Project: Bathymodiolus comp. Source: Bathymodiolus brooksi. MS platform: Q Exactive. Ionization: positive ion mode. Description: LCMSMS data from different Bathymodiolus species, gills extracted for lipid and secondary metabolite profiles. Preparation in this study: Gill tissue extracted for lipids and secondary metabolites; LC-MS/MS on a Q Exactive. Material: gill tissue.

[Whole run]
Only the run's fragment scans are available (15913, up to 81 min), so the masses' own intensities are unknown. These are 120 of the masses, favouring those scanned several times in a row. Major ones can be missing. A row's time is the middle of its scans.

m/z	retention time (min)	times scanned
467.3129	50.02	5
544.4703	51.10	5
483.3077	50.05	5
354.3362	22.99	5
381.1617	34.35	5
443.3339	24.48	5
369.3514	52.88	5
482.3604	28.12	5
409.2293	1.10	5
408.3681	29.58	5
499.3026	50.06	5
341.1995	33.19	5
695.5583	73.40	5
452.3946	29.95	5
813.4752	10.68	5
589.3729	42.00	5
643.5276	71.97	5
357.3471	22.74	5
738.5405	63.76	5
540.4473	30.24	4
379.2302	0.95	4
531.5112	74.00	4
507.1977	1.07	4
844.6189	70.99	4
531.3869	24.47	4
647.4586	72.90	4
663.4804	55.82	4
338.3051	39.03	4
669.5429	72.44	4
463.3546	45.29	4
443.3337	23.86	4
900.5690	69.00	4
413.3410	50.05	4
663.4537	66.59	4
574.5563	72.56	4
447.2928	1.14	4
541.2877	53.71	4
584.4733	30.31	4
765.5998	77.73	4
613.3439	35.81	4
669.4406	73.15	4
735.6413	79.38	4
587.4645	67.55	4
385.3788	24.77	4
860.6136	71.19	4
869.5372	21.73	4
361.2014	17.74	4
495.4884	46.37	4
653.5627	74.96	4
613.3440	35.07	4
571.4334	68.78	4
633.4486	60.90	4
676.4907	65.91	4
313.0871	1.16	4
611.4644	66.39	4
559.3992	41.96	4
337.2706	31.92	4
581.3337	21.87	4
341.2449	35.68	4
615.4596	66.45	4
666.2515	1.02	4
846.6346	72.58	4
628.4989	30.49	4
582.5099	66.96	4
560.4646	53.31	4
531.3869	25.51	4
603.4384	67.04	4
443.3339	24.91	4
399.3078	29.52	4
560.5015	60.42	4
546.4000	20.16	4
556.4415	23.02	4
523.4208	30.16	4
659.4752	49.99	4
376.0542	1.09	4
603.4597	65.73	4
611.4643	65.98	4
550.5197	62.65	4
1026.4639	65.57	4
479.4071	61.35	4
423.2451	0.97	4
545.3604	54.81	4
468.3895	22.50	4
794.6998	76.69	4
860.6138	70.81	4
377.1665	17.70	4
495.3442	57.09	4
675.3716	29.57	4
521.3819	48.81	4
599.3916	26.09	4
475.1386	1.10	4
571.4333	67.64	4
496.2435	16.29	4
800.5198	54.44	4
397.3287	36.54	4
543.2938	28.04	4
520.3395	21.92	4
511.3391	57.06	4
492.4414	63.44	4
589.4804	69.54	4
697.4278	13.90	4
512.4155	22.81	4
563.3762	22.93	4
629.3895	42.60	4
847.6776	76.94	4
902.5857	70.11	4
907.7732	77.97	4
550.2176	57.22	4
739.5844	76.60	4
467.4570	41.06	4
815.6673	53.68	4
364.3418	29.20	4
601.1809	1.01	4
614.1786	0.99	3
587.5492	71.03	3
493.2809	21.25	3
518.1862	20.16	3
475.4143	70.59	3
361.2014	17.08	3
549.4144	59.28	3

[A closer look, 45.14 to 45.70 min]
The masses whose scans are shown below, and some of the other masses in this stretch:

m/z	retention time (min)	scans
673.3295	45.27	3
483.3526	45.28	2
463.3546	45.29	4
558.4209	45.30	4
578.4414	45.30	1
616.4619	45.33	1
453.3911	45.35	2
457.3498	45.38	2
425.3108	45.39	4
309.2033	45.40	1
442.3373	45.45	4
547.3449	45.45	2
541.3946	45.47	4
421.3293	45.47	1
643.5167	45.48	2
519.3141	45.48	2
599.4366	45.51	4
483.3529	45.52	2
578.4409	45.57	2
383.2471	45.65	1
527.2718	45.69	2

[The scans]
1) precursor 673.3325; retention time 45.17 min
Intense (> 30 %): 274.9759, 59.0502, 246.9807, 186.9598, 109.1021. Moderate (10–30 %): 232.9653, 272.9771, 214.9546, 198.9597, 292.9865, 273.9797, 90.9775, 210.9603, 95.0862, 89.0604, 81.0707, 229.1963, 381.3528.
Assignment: By mass alone: 95.0862 C7H11+, 89.0604 C4H9O2+. Commonly read as 89.0604 (polyethylene glycol unit), though other structures fit. No formula scored well. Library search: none.

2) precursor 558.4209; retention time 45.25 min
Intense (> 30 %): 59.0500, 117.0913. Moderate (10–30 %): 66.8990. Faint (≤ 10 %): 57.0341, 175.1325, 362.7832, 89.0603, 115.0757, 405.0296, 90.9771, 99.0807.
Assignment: [M+NH4]+ of C27H56O10; best candidate, uncertain: PPG (9), CC(O)COC(C)COC(C)COC(C)COC(C)COC(C)COC(C)COC(C)COC(C)CO. Estimated probability 0.58.
Ranked candidates for C27H56O10 [M+NH4]+:
- PPG (9), CC(O)COC(C)COC(C)COC(C)COC(C)COC(C)COC(C)COC(C)COC(C)CO 58%
- none of these 42%

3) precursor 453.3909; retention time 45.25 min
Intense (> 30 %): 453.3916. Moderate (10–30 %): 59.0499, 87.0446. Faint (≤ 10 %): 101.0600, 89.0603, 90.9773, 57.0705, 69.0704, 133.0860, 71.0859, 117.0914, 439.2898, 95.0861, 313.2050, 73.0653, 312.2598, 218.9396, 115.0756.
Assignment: By mass alone: 101.0600 C5H9O2+, 89.0603 C4H9O2+, 87.0446 C4H7O2+, 69.0704 C5H9+, 57.0705 C4H9+. Commonly read as 89.0603 (polyethylene glycol unit), though other structures fit. No formula scored well. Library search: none.

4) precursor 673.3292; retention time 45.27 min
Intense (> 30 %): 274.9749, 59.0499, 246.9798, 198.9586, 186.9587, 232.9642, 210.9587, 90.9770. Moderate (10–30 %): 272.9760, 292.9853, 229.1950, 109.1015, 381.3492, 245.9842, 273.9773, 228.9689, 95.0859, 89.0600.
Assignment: By mass alone: 109.1015 C8H13+, 95.0859 C7H11+, 89.0600 C4H9O2+. Commonly read as 89.0600 (polyethylene glycol unit), though other structures fit. No formula scored well. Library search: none.

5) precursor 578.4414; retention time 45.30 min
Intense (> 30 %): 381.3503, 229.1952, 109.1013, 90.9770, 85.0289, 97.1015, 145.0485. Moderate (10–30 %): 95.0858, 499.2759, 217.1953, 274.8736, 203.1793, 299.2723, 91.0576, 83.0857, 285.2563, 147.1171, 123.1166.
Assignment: Ion C34H60NO6+, likely [M+NH4]+ of C34H56O6; structure open. Estimated probability 0.92.

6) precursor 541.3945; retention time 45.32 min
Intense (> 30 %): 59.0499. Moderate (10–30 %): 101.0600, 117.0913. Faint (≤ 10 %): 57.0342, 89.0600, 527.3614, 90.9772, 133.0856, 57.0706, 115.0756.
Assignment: [M+H]+ of C27H56O10; best candidate, uncertain: PPG (9), CC(O)COC(C)COC(C)COC(C)COC(C)COC(C)COC(C)COC(C)COC(C)CO. Estimated probability 0.63.
Ranked candidates for C27H56O10 [M+H]+:
- PPG (9), CC(O)COC(C)COC(C)COC(C)COC(C)COC(C)COC(C)COC(C)COC(C)CO 63%
- none of these 37%

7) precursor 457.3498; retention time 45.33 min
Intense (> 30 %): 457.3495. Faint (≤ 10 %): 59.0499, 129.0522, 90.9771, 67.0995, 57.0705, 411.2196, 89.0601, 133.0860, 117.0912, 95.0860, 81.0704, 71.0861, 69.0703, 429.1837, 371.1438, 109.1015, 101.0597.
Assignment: By mass alone: 133.0860 C6H13O3+, 117.0912 C6H13O2+, 95.0860 C7H11+, 89.0601 C4H9O2+, 57.0705 C4H9+. No formula scored well. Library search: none.

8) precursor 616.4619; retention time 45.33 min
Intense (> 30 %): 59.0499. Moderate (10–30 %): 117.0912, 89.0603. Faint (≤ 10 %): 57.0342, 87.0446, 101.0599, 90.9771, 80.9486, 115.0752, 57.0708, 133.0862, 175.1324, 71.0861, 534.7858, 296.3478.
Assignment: [M+NH4]+ of C30H62O11: PPG (10), CC(O)COC(C)COC(C)COC(C)COC(C)COC(C)COC(C)COC(C)COC(C)COC(C)CO, or an isomer much like it. Estimated probability 0.95.
Ranked candidates for C30H62O11 [M+NH4]+:
- PPG (10), CC(O)COC(C)COC(C)COC(C)COC(C)COC(C)COC(C)COC(C)COC(C)COC(C)CO 30%
- none of these 70%

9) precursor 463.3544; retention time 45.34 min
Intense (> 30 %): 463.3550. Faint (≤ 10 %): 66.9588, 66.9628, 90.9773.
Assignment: Best ion formula, uncertain: C30H48NaO2+.

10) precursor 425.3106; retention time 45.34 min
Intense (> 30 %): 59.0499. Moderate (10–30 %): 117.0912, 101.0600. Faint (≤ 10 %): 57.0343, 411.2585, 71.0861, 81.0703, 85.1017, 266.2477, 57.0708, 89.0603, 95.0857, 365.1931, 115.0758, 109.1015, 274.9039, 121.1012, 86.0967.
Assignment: [M+H]+ of C21H44O8: PPG (7), CC(O)COC(C)COC(C)COC(C)COC(C)COC(C)COC(C)CO, or an isomer much like it. Estimated probability 0.92.
Ranked candidates for C21H44O8 [M+H]+:
- PPG (7), CC(O)COC(C)COC(C)COC(C)COC(C)COC(C)COC(C)CO 48%
- none of these 52%

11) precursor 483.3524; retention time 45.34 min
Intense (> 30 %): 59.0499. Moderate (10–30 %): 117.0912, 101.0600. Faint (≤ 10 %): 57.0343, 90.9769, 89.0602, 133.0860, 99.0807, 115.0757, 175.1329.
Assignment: [M+H]+, C24H50O9, CC(O)COC(C)COC(C)COC(C)COC(C)COC(C)COC(C)COC(C)CO, PPG (8) [level 2]

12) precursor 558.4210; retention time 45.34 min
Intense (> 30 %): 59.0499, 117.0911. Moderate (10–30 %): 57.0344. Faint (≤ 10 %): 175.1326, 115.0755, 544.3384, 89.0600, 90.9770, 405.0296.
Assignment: [M+NH4]+ of C27H56O10; best candidate, uncertain: PPG (9), CC(O)COC(C)COC(C)COC(C)COC(C)COC(C)COC(C)COC(C)COC(C)CO. Estimated probability 0.58.
Ranked candidates for C27H56O10 [M+NH4]+:
- PPG (9), CC(O)COC(C)COC(C)COC(C)COC(C)COC(C)COC(C)COC(C)COC(C)CO 58%
- none of these 42%

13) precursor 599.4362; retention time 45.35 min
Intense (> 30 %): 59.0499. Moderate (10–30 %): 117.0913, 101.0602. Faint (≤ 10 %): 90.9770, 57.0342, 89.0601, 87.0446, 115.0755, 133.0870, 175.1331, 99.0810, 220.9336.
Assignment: [M+H]+ of C30H62O11; a weak lead is CC(O)COC(C)COC(C)COC(C)COC(C)COCC(C)OCC(C)OCC(C)OCC(C)OCC(C)O or something close to it. Estimated probability 0.52.

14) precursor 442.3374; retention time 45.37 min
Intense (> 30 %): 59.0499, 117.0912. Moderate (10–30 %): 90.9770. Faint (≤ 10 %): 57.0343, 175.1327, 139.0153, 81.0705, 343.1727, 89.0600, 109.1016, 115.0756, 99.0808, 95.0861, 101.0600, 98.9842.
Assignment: [M+NH4]+ of C21H44O8: PPG (7), CC(O)COC(C)COC(C)COC(C)COC(C)COC(C)COC(C)CO, or an isomer much like it. Estimated probability 0.93. Class: Organooxygen compounds.
Ranked candidates for C21H44O8 [M+NH4]+:
- PPG (7), CC(O)COC(C)COC(C)COC(C)COC(C)COC(C)COC(C)CO 34%
- CC(O)COCC(C)OCC(C)OCC(C)OCC(C)OCC(C)OCC(C)O 6%
- none of these 60%

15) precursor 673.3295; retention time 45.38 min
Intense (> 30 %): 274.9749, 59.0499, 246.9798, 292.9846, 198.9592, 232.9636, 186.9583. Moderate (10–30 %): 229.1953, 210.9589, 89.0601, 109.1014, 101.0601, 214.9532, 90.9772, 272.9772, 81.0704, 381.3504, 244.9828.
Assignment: By mass alone: 109.1014 C8H13+, 101.0601 C5H9O2+, 89.0601 C4H9O2+, 81.0704 C6H9+. Commonly read as 89.0601 (polyethylene glycol unit), though other structures fit. No formula scored well. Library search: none.

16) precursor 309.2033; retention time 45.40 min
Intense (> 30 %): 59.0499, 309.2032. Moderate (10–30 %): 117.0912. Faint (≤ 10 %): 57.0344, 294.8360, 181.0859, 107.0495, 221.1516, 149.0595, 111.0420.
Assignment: [M+Na]+ of C16H30O4; a weak lead is 2,2,4-Trimethyl-1,3-pentadienol diisobutyrate, CC(C)C(=O)OCC(C)(C)C(OC(=O)C(C)C)C(C)C or something close to it. Estimated probability 0.61.
Ranked candidates for C16H30O4 [M+Na]+:
- 2,2,4-Trimethyl-1,3-pentadienol diisobutyrate, CC(C)C(=O)OCC(C)(C)C(OC(=O)C(C)C)C(C)C 30%
- none of these 70%

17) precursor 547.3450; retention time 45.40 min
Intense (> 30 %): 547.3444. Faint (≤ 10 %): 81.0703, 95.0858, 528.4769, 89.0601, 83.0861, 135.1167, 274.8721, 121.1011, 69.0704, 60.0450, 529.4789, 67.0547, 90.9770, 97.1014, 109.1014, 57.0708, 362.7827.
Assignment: Ion C26H52NaO10+, likely [M+Na]+ of C26H52O10; structure open. This ion alone may not settle the call. Estimated probability 0.83.

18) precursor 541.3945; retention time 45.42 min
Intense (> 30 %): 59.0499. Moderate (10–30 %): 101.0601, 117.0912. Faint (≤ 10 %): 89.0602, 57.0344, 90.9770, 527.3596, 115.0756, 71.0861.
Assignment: [M+H]+ of C27H56O10; best candidate, uncertain: PPG (9), CC(O)COC(C)COC(C)COC(C)COC(C)COC(C)COC(C)COC(C)COC(C)CO. Estimated probability 0.63. Class: Organooxygen compounds.
Ranked candidates for C27H56O10 [M+H]+:
- PPG (9), CC(O)COC(C)COC(C)COC(C)COC(C)COC(C)COC(C)COC(C)COC(C)CO 63%
- none of these 37%

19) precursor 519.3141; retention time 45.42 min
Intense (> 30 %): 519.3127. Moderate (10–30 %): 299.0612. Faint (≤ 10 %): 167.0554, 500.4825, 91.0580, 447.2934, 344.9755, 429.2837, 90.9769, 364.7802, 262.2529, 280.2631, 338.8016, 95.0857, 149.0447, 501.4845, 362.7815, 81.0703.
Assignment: Likely siloxane background ion. Estimated probability 0.95.

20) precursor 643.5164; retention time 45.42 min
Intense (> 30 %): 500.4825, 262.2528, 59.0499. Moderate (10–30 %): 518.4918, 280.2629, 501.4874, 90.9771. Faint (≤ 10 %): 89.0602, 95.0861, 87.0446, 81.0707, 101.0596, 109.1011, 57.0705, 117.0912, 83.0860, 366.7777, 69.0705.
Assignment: The ion is C36H72N2O5P+.

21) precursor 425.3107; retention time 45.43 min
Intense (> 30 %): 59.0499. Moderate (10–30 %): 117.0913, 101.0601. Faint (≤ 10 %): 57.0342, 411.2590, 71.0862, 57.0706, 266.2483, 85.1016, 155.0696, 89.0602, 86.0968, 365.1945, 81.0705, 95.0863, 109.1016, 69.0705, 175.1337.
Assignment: [M+H]+ of C21H44O8: PPG (7), CC(O)COC(C)COC(C)COC(C)COC(C)COC(C)COC(C)CO, or an isomer much like it. Estimated probability 0.92.
Ranked candidates for C21H44O8 [M+H]+:
- PPG (7), CC(O)COC(C)COC(C)COC(C)COC(C)COC(C)COC(C)CO 48%
- none of these 52%

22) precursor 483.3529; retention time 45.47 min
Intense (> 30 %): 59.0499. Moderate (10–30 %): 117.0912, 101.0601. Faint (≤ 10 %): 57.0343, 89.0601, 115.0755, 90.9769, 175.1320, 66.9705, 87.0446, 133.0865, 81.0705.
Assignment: [M+H]+ of C24H50O9: PPG (8), CC(O)COC(C)COC(C)COC(C)COC(C)COC(C)COC(C)COC(C)CO, or an isomer much like it. Estimated probability 0.95.
Ranked candidates for C24H50O9 [M+H]+:
- PPG (8), CC(O)COC(C)COC(C)COC(C)COC(C)COC(C)COC(C)COC(C)CO 44%
- none of these 56%

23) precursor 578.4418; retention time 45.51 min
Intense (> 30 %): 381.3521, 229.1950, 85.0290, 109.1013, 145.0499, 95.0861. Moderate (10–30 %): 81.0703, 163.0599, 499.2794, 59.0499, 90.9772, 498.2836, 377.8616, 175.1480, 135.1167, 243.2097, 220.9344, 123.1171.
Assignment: Ion C34H60NO6+, likely [M+NH4]+ of C34H56O6; structure open. Estimated probability 0.94.

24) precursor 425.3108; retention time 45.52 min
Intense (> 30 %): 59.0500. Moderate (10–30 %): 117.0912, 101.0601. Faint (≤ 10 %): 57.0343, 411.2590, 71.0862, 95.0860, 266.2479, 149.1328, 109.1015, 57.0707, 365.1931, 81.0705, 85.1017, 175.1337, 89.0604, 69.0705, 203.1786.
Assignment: [M+H]+ of C21H44O8: PPG (7), CC(O)COC(C)COC(C)COC(C)COC(C)COC(C)COC(C)CO, or an isomer much like it. Estimated probability 0.91. Class: Organooxygen compounds.
Ranked candidates for C21H44O8 [M+H]+:
- PPG (7), CC(O)COC(C)COC(C)COC(C)COC(C)COC(C)COC(C)CO 47%
- none of these 53%

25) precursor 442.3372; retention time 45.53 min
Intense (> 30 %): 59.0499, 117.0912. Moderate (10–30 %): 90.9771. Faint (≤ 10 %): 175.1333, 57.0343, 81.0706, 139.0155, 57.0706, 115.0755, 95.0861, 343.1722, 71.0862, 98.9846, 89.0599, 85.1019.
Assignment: [M+NH4]+ of C21H44O8: PPG (7), CC(O)COC(C)COC(C)COC(C)COC(C)COC(C)COC(C)CO, or an isomer much like it. Estimated probability 0.93. Class: Organooxygen compounds.
Ranked candidates for C21H44O8 [M+NH4]+:
- PPG (7), CC(O)COC(C)COC(C)COC(C)COC(C)COC(C)COC(C)CO 34%
- CC(O)COCC(C)OCC(C)OCC(C)OCC(C)OCC(C)OCC(C)O 6%
- none of these 60%

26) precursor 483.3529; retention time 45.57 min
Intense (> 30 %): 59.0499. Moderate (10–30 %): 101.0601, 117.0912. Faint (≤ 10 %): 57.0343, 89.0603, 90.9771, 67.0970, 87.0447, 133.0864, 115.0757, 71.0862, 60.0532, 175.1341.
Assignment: [M+H]+ of C24H50O9: PPG (8), CC(O)COC(C)COC(C)COC(C)COC(C)COC(C)COC(C)COC(C)CO, or an isomer much like it. Estimated probability 0.95.
Ranked candidates for C24H50O9 [M+H]+:
- PPG (8), CC(O)COC(C)COC(C)COC(C)COC(C)COC(C)COC(C)COC(C)CO 44%
- none of these 56%

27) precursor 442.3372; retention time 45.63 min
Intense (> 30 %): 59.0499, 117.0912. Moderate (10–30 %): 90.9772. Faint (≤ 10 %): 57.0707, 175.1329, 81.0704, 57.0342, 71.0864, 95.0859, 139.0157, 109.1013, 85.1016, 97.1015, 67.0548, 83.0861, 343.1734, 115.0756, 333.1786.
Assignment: [M+NH4]+ of C21H44O8: PPG (7), CC(O)COC(C)COC(C)COC(C)COC(C)COC(C)COC(C)CO, or an isomer much like it. Estimated probability 0.90.
Ranked candidates for C21H44O8 [M+NH4]+:
- PPG (7), CC(O)COC(C)COC(C)COC(C)COC(C)COC(C)COC(C)CO 33%
- CC(O)COCC(C)OCC(C)OCC(C)OCC(C)OCC(C)OCC(C)O 6%
- none of these 61%

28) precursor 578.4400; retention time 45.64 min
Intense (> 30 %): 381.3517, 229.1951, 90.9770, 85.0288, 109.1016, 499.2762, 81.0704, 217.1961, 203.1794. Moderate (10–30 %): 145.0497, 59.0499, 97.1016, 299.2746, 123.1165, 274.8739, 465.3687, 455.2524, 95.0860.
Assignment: Ion C34H60NO6+, likely [M+NH4]+ of C34H56O6; structure open. Estimated probability 0.95.

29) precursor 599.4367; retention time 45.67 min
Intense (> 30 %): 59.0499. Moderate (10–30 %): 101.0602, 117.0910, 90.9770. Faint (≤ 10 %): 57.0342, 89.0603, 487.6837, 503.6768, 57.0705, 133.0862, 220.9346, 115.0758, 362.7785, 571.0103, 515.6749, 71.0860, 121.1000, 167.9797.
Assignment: [M+H]+ of C30H62O11; a weak lead is CC(O)COC(C)COC(C)COC(C)COC(C)COCC(C)OCC(C)OCC(C)OCC(C)OCC(C)O or something close to it. Estimated probability 0.52. Class: Organooxygen compounds.

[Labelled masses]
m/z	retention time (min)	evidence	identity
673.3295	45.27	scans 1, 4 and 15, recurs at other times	unknown (perhaps background, or a peak's tail)
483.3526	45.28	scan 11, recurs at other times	putatively PPG (8), C24H50O9 [M+H]+, usually a lab contaminant (perhaps background, or a peak's tail)
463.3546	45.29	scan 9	tentatively C30H48NaO2+
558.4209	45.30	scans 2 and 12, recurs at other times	tentatively PPG (9), C27H56O10 [M+NH4]+, usually a lab contaminant (perhaps background, or a peak's tail)
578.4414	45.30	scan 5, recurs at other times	probably C34H56O6 [M+NH4]+ (perhaps background, or a peak's tail)
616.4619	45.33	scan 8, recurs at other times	PPG (10) or an isomer, C30H62O11 [M+NH4]+, usually a lab contaminant (perhaps background, or a peak's tail)
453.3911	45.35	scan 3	unknown
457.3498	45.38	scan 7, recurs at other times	unknown (perhaps background, or a peak's tail)
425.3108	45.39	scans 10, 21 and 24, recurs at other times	PPG (7) or an isomer, C21H44O8 [M+H]+, usually a lab contaminant (perhaps background, or a peak's tail)
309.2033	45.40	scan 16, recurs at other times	tentatively 2,2,4-Trimethyl-1,3-pentadienol diisobutyrate or an isomer, C16H30O4 [M+Na]+, usually a lab contaminant (perhaps background, or a peak's tail)
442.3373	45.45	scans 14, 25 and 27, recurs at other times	PPG (7) or an isomer, C21H44O8 [M+NH4]+, usually a lab contaminant (perhaps background, or a peak's tail)
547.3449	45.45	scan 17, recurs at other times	probably C26H52O10 [M+Na]+ (perhaps background, or a peak's tail)
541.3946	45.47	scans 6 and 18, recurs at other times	tentatively PPG (9), C27H56O10 [M+H]+, usually a lab contaminant (perhaps background, or a peak's tail)
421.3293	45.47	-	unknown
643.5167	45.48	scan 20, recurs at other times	probably C36H72N2O5P+ (perhaps background, or a peak's tail)
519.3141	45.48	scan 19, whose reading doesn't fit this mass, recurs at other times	unknown (perhaps background, or a peak's tail)
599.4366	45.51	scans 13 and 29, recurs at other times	tentatively CC(O)COC(C)COC(C)COC(C)COC(C)COCC(C)OCC(C)OCC(C)OCC(C)OCC(C)O or an isomer, C30H62O11 [M+H]+, usually a lab contaminant (perhaps background, or a peak's tail)
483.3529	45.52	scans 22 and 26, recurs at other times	PPG (8) or an isomer, C24H50O9 [M+H]+, usually a lab contaminant (perhaps background, or a peak's tail)
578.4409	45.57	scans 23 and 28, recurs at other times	probably C34H56O6 [M+NH4]+ (perhaps background, or a peak's tail)
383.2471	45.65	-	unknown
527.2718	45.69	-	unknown